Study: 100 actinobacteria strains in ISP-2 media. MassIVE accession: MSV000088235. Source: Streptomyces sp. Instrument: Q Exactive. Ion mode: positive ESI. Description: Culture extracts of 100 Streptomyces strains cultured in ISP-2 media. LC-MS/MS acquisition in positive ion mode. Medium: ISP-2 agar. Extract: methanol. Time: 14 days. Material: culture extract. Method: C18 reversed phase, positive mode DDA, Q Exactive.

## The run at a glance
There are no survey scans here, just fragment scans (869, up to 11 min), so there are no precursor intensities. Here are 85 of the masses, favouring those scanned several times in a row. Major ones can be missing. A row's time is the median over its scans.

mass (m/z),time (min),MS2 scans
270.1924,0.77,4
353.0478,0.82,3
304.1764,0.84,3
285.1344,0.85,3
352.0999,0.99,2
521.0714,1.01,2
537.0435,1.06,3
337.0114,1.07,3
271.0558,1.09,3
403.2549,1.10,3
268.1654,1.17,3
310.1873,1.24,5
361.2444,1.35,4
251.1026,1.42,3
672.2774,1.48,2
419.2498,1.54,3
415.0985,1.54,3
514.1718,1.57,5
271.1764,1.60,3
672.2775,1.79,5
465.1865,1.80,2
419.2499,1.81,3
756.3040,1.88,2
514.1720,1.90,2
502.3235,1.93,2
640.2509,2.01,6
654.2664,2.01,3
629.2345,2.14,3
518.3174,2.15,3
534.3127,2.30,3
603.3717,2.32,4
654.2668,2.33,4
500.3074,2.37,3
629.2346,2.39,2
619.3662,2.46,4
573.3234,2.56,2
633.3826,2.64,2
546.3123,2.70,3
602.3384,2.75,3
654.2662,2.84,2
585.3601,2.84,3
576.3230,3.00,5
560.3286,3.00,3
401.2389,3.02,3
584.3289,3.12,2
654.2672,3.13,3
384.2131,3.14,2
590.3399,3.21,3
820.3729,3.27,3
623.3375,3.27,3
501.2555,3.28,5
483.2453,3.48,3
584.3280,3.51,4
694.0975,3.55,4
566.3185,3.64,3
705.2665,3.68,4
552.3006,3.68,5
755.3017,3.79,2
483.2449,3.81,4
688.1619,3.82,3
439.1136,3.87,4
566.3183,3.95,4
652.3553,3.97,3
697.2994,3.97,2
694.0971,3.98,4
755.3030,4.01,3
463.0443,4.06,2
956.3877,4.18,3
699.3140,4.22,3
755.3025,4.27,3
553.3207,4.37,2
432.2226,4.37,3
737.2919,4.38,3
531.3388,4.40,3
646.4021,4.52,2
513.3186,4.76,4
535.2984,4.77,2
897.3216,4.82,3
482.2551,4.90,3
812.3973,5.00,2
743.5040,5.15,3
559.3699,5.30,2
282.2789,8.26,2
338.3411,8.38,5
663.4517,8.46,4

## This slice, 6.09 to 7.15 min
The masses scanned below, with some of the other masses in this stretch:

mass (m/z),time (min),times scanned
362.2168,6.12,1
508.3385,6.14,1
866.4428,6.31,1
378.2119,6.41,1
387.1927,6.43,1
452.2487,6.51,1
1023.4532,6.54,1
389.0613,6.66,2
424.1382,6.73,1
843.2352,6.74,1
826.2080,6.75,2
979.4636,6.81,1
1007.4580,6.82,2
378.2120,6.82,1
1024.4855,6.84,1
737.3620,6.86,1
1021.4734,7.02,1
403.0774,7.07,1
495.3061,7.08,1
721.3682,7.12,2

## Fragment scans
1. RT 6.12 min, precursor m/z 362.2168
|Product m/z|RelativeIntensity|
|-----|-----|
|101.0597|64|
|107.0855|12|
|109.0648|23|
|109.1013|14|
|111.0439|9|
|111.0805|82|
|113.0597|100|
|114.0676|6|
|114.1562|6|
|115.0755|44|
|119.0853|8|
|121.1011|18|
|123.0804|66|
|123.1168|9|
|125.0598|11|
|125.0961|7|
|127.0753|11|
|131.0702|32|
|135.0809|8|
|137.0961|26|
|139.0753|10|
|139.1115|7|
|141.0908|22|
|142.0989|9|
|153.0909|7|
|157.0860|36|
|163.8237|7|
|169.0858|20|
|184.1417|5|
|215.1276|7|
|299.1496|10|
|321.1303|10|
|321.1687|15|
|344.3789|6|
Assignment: C17H32NO7+; most likely C17H28O7 as [M+NH4]+. No structure assigned. (p = 0.76).
Peaks:
299.1496: C15H23O6+
215.1276: C11H19O4+ loss of C6H13NO3
169.0858: C9H13O3+ loss of C8H19NO4
157.0860: C8H13O3+
153.0909: C9H13O2+
141.0908: C8H13O2+
139.1115: C9H15O+
139.0753: C8H11O2+
137.0961: C9H13O+
135.0809: C9H11O+
131.0702: C6H11O3+
127.0753: C7H11O2+
125.0961: C8H13O+
125.0598: C7H9O2+
123.1168: C9H15+
123.0804: C8H11O+
121.1011: C9H13+
119.0853: C9H11+
115.0755: C6H11O2+
113.0597: C6H9O2+
111.0805: C7H11O+
111.0439: C6H7O2+
109.1013: C8H13+
109.0648: C7H9O+
107.0855: C8H11+
101.0597: C5H9O2+

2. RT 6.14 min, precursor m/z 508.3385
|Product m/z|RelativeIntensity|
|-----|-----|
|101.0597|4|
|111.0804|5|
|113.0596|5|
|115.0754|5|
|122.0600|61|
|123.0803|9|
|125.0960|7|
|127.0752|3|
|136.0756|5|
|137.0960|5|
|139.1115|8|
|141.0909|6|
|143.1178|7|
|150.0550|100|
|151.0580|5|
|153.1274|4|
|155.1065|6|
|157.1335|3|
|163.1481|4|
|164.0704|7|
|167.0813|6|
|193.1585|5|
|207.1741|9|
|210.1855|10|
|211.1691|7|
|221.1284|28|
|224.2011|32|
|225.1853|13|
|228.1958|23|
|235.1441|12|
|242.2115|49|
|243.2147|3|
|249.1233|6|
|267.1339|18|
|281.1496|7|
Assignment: C27H46N3O6+; most likely C27H45N3O6 as [M+H]+. No structure assigned. (p = 0.81).
Peaks:
281.1496: C14H21N2O4+
267.1339: C13H19N2O4+
249.1233: C13H17N2O3+
242.2115: C14H28NO2+
235.1441: C13H19N2O2+
228.1958: C13H26NO2+
225.1853: C14H25O2+
224.2011: C14H26NO+
221.1284: C12H17N2O2+
211.1691: C13H23O2+
210.1855: C13H24NO+
207.1741: C14H23O+
193.1585: C13H21O+
167.0813: C8H11N2O2+
164.0704: C9H10NO2+
155.1065: C9H15O2+
153.1274: C10H17O+
150.0550: C8H8NO2+
143.1178: C7H15N2O+
141.0909: C8H13O2+
139.1115: C9H15O+
137.0960: C9H13O+
136.0756: C8H10NO+
125.0960: C8H13O+
123.0803: C8H11O+
122.0600: C7H8NO+
115.0754: C6H11O2+
113.0596: C6H9O2+
111.0804: C7H11O+
101.0597: C5H9O2+

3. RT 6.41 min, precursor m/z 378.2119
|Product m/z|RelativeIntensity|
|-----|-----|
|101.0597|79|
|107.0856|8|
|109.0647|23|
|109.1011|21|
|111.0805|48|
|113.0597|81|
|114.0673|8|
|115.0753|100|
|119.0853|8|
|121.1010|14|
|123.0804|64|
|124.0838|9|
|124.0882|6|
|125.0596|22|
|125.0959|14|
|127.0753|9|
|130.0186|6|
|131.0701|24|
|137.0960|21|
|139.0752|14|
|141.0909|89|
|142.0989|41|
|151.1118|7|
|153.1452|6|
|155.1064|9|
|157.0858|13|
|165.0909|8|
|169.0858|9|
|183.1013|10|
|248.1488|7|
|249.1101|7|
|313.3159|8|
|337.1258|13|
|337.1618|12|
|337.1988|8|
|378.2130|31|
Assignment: Best ion formula, uncertain: C17H32NO8+. (p = 0.58).
Peaks:
378.2130: C17H32NO8+ (precursor)
248.1488: C11H22NO5+ loss of C6H10O3
183.1013: C10H15O3+ loss of C7H17NO5
169.0858: C9H13O3+
165.0909: C10H13O2+
157.0858: C8H13O3+
155.1064: C9H15O2+
151.1118: C10H15O+
141.0909: C8H13O2+
139.0752: C8H11O2+
137.0960: C9H13O+
131.0701: C6H11O3+
127.0753: C7H11O2+
125.0959: C8H13O+
125.0596: C7H9O2+
123.0804: C8H11O+
121.1010: C9H13+
119.0853: C9H11+
115.0753: C6H11O2+
113.0597: C6H9O2+
111.0805: C7H11O+
109.1011: C8H13+
109.0647: C7H9O+
107.0856: C8H11+
101.0597: C5H9O2+

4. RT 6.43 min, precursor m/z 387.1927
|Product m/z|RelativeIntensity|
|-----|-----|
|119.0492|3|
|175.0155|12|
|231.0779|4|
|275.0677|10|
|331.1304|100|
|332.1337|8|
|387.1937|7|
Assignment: Precursor loses C4H8 to 331.1304. Ranked ion formulas (unconfirmed): C19H32O6P+ 0.37. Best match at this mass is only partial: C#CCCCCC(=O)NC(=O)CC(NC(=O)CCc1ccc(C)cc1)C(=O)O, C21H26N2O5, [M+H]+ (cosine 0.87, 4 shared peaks).

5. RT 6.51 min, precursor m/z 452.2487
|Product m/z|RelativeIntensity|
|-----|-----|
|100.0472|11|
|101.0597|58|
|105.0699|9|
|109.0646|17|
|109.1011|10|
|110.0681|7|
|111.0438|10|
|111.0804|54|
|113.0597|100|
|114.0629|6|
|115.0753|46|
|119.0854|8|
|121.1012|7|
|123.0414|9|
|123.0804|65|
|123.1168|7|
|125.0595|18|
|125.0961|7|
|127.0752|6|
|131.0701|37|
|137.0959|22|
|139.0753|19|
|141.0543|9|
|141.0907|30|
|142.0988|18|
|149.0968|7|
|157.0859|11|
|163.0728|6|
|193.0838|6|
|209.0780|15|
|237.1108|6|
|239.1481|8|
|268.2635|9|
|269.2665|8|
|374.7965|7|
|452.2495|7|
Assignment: Best ion formula, uncertain: C20H38NO10+. (p = 0.55).
Peaks:
452.2495: C20H38NO10+ (precursor)
268.2635: C17H34NO+ loss of C3H4O9
239.1481: C10H23O6+
157.0859: C8H13O3+
149.0968: C10H13O+
141.0907: C8H13O2+
141.0543: C7H9O3+
139.0753: C8H11O2+
137.0959: C9H13O+
131.0701: C6H11O3+
127.0752: C7H11O2+
125.0961: C8H13O+
125.0595: C7H9O2+
123.1168: C9H15+
123.0804: C8H11O+
121.1012: C9H13+
119.0854: C9H11+
115.0753: C6H11O2+
113.0597: C6H9O2+
111.0804: C7H11O+
111.0438: C6H7O2+
109.1011: C8H13+
109.0646: C7H9O+
105.0699: C8H9+
101.0597: C5H9O2+

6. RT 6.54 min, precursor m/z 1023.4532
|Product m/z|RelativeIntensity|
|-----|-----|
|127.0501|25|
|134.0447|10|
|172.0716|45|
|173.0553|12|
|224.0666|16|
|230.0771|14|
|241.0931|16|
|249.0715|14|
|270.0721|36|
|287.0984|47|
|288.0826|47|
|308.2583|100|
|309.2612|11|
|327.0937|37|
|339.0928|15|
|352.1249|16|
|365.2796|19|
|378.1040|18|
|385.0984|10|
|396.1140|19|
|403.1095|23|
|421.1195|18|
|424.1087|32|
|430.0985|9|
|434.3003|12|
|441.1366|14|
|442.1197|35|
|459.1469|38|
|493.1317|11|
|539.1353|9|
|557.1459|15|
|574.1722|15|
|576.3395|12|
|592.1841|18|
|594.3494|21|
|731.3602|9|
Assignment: Fragments with one fitting formula: 173.0553 C6H9N2O4+, 127.0501 C5H7N2O2+. Formula: undetermined. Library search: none.

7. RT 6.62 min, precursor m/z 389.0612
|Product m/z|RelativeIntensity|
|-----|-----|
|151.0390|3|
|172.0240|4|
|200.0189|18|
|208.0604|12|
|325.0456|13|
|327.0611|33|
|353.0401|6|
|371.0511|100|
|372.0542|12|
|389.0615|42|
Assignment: C17H13N2O9+; most likely C17H12N2O9 as [M+H]+. No structure assigned. (p = 0.98). Likely class: Coumarins and derivatives.
Peaks:
389.0615: C17H13N2O9+ (precursor)
371.0511: C17H11N2O8+ loss of H2O
353.0401: C17H9N2O7+ loss of 2 H2O
327.0611: C16H11N2O6+ loss of CH2O3
325.0456: C16H9N2O6+ loss of CH2O2 + H2O
200.0189: C7H6NO6+ loss of C10H7NO3
172.0240: C6H6NO5+

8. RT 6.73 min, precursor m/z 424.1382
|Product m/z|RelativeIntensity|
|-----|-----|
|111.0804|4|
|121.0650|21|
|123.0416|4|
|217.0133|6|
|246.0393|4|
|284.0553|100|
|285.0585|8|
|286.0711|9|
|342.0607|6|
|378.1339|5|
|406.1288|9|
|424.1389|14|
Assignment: Best ion formula, uncertain: C23H22NO7+. (p = 0.64).
Peaks:
424.1389: C23H22NO7+ (precursor)
406.1288: C23H20NO6+ loss of H2O
378.1339: C22H20NO5+ loss of CH2O2
342.0607: C17H12NO7+ loss of C6H10
286.0711: C15H12NO5+ loss of C8H10O2
284.0553: C15H10NO5+ loss of C8H12O2
246.0393: C12H8NO5+ loss of C11H14O2
121.0650: C8H9O+

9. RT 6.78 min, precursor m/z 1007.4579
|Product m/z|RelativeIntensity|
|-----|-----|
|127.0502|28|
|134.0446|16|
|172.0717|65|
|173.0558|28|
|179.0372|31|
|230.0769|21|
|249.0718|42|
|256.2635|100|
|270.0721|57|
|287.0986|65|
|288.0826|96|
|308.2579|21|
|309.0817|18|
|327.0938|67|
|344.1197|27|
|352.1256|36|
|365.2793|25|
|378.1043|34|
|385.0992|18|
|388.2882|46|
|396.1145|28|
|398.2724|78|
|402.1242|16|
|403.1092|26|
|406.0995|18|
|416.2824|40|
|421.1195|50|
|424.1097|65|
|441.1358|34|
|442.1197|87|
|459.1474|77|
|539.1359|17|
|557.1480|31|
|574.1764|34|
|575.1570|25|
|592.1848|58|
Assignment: Fragments with one fitting formula: 173.0558 C6H9N2O4+, 127.0502 C5H7N2O2+. Formula: undetermined. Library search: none.

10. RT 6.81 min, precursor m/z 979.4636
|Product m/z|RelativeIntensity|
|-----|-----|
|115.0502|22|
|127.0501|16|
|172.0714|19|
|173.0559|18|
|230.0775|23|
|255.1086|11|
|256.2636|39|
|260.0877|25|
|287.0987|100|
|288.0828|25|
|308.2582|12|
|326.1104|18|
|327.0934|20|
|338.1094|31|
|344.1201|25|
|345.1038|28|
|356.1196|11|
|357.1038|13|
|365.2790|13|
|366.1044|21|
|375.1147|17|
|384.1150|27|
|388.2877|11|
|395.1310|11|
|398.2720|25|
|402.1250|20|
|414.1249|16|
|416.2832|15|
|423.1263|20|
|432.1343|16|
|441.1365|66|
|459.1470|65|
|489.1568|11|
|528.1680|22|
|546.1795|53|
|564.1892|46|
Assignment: Fragments with one fitting formula: 172.0714 C6H10N3O3+, 127.0501 C5H7N2O2+, 115.0502 C4H7N2O2+. Formula: undetermined. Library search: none.

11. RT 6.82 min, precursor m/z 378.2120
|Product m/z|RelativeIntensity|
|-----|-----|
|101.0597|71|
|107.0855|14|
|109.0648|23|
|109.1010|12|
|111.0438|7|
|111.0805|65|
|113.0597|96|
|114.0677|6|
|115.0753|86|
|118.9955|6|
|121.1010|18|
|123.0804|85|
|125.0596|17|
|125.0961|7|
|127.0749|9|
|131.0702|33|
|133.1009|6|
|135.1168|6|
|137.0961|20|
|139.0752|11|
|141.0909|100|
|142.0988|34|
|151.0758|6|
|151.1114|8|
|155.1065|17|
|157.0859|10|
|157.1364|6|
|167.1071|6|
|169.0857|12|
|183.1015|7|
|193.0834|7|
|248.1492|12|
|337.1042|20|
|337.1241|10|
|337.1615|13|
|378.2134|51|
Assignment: Best ion formula, uncertain: C17H32NO8+. (p = 0.58).
Peaks:
378.2134: C17H32NO8+ (precursor)
248.1492: C11H22NO5+ loss of C6H10O3
183.1015: C10H15O3+ loss of C7H17NO5
169.0857: C9H13O3+
167.1071: C10H15O2+
157.0859: C8H13O3+
155.1065: C9H15O2+
151.1114: C10H15O+
151.0758: C9H11O2+
141.0909: C8H13O2+
139.0752: C8H11O2+
137.0961: C9H13O+
135.1168: C10H15+
133.1009: C10H13+
131.0702: C6H11O3+
127.0749: C7H11O2+
125.0961: C8H13O+
125.0596: C7H9O2+
123.0804: C8H11O+
121.1010: C9H13+
115.0753: C6H11O2+
113.0597: C6H9O2+
111.0805: C7H11O+
111.0438: C6H7O2+
109.1010: C8H13+
109.0648: C7H9O+
107.0855: C8H11+
101.0597: C5H9O2+

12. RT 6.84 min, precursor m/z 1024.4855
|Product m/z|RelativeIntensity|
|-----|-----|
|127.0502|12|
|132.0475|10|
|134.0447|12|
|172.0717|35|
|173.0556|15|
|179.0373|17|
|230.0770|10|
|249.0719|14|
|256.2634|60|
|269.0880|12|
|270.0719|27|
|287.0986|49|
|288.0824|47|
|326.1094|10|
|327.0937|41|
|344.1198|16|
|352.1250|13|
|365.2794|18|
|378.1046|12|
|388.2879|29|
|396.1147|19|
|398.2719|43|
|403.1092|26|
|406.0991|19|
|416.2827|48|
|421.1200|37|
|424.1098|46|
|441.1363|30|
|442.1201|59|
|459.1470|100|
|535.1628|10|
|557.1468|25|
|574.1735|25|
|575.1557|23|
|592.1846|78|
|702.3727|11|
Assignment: Fragments with one fitting formula: 173.0556 C6H9N2O4+, 127.0502 C5H7N2O2+. Formula: undetermined. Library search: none.

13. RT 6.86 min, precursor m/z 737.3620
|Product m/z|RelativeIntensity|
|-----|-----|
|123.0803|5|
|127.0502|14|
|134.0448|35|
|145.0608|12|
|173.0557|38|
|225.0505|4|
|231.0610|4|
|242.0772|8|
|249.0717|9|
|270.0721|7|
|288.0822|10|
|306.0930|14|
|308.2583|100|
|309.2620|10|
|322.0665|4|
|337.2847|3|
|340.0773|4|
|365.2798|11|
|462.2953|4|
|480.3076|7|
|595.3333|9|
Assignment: Best ion formula, uncertain: C31H60O17P+. The selected precursor is its M+2 isotope peak.

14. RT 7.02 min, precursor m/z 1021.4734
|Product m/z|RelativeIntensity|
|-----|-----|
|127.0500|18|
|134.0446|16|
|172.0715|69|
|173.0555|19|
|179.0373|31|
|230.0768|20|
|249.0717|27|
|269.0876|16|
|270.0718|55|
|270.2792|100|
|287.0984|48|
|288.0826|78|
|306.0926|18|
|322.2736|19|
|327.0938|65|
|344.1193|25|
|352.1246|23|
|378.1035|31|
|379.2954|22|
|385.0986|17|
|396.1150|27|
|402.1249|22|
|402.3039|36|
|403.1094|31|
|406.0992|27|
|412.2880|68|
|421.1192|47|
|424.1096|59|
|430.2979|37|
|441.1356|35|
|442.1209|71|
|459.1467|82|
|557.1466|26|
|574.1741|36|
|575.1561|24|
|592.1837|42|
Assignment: Fragments with one fitting formula: 173.0555 C6H9N2O4+, 172.0715 C6H10N3O3+, 127.0500 C5H7N2O2+. Formula: undetermined. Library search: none.

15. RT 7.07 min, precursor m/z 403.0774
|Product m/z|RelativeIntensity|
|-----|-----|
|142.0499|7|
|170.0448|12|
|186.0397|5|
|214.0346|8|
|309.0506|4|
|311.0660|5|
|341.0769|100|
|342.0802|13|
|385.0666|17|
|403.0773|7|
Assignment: Precursor loses H2O to 385.0666. Ranked ion formulas (unconfirmed): C18H15N2O9+ 0.78; C19H19N2O4S2+ 0.14. Assuming C18H15N2O9+: assigned product ions: 385.0666 C18H13N2O8+, 341.0769 C17H13N2O6+, 311.0660 C16H11N2O5+, 309.0506 C16H9N2O5+, 214.0346 C8H8NO6+, 186.0397 C7H8NO5+, 170.0448 C7H8NO4+, 142.0499 C6H8NO3+. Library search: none.

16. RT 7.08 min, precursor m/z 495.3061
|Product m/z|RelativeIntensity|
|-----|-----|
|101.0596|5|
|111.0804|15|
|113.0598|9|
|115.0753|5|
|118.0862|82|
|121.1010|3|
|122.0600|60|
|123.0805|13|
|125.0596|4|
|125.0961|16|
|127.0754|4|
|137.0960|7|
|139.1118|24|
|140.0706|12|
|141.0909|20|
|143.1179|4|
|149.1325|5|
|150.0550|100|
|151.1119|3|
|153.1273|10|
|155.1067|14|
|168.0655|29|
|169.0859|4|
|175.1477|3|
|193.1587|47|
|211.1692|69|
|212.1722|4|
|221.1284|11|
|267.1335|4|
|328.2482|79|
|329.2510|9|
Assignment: Fragments with one fitting formula: 155.1067 C9H15O2+, 139.1118 C9H15O+, 123.0805 C8H11O+, 118.0862 C5H12NO2+, 113.0598 C6H9O2+. Ranked ion formulas (unconfirmed): C26H43N2O7+ 0.43. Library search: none.

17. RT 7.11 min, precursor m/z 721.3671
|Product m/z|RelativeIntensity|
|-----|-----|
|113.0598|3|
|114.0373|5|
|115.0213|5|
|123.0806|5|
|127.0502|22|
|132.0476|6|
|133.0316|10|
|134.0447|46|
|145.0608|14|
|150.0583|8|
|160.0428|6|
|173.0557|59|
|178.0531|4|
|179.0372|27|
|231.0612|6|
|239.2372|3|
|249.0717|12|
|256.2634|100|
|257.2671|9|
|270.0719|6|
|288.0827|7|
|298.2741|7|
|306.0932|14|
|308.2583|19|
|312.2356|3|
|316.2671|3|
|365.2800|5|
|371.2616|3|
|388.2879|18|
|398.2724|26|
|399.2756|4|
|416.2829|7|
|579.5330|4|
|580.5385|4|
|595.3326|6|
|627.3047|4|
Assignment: Fragments with one fitting formula: 173.0557 C6H9N2O4+, 145.0608 C5H9N2O3+, 127.0502 C5H7N2O2+. Formula: undetermined. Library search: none.

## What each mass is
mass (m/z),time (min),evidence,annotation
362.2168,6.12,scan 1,probably C17H28O7 [M+NH4]+
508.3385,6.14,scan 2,probably C27H45N3O6 [M+H]+
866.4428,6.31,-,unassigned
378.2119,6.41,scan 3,tentatively C17H32NO8+
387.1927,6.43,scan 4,unassigned
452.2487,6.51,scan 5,tentatively C20H38NO10+
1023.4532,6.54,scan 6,unassigned
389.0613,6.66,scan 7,probably C17H12N2O9 [M+H]+
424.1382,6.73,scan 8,tentatively C23H22NO7+
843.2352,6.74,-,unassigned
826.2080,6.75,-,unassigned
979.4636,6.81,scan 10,unassigned
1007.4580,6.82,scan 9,unassigned
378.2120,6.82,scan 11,tentatively C17H32NO8+
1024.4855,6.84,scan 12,unassigned
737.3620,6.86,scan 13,perhaps an isotope peak of C31H60O17P+
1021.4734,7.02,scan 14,unassigned
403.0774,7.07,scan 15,unassigned
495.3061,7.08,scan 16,unassigned
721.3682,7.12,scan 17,unassigned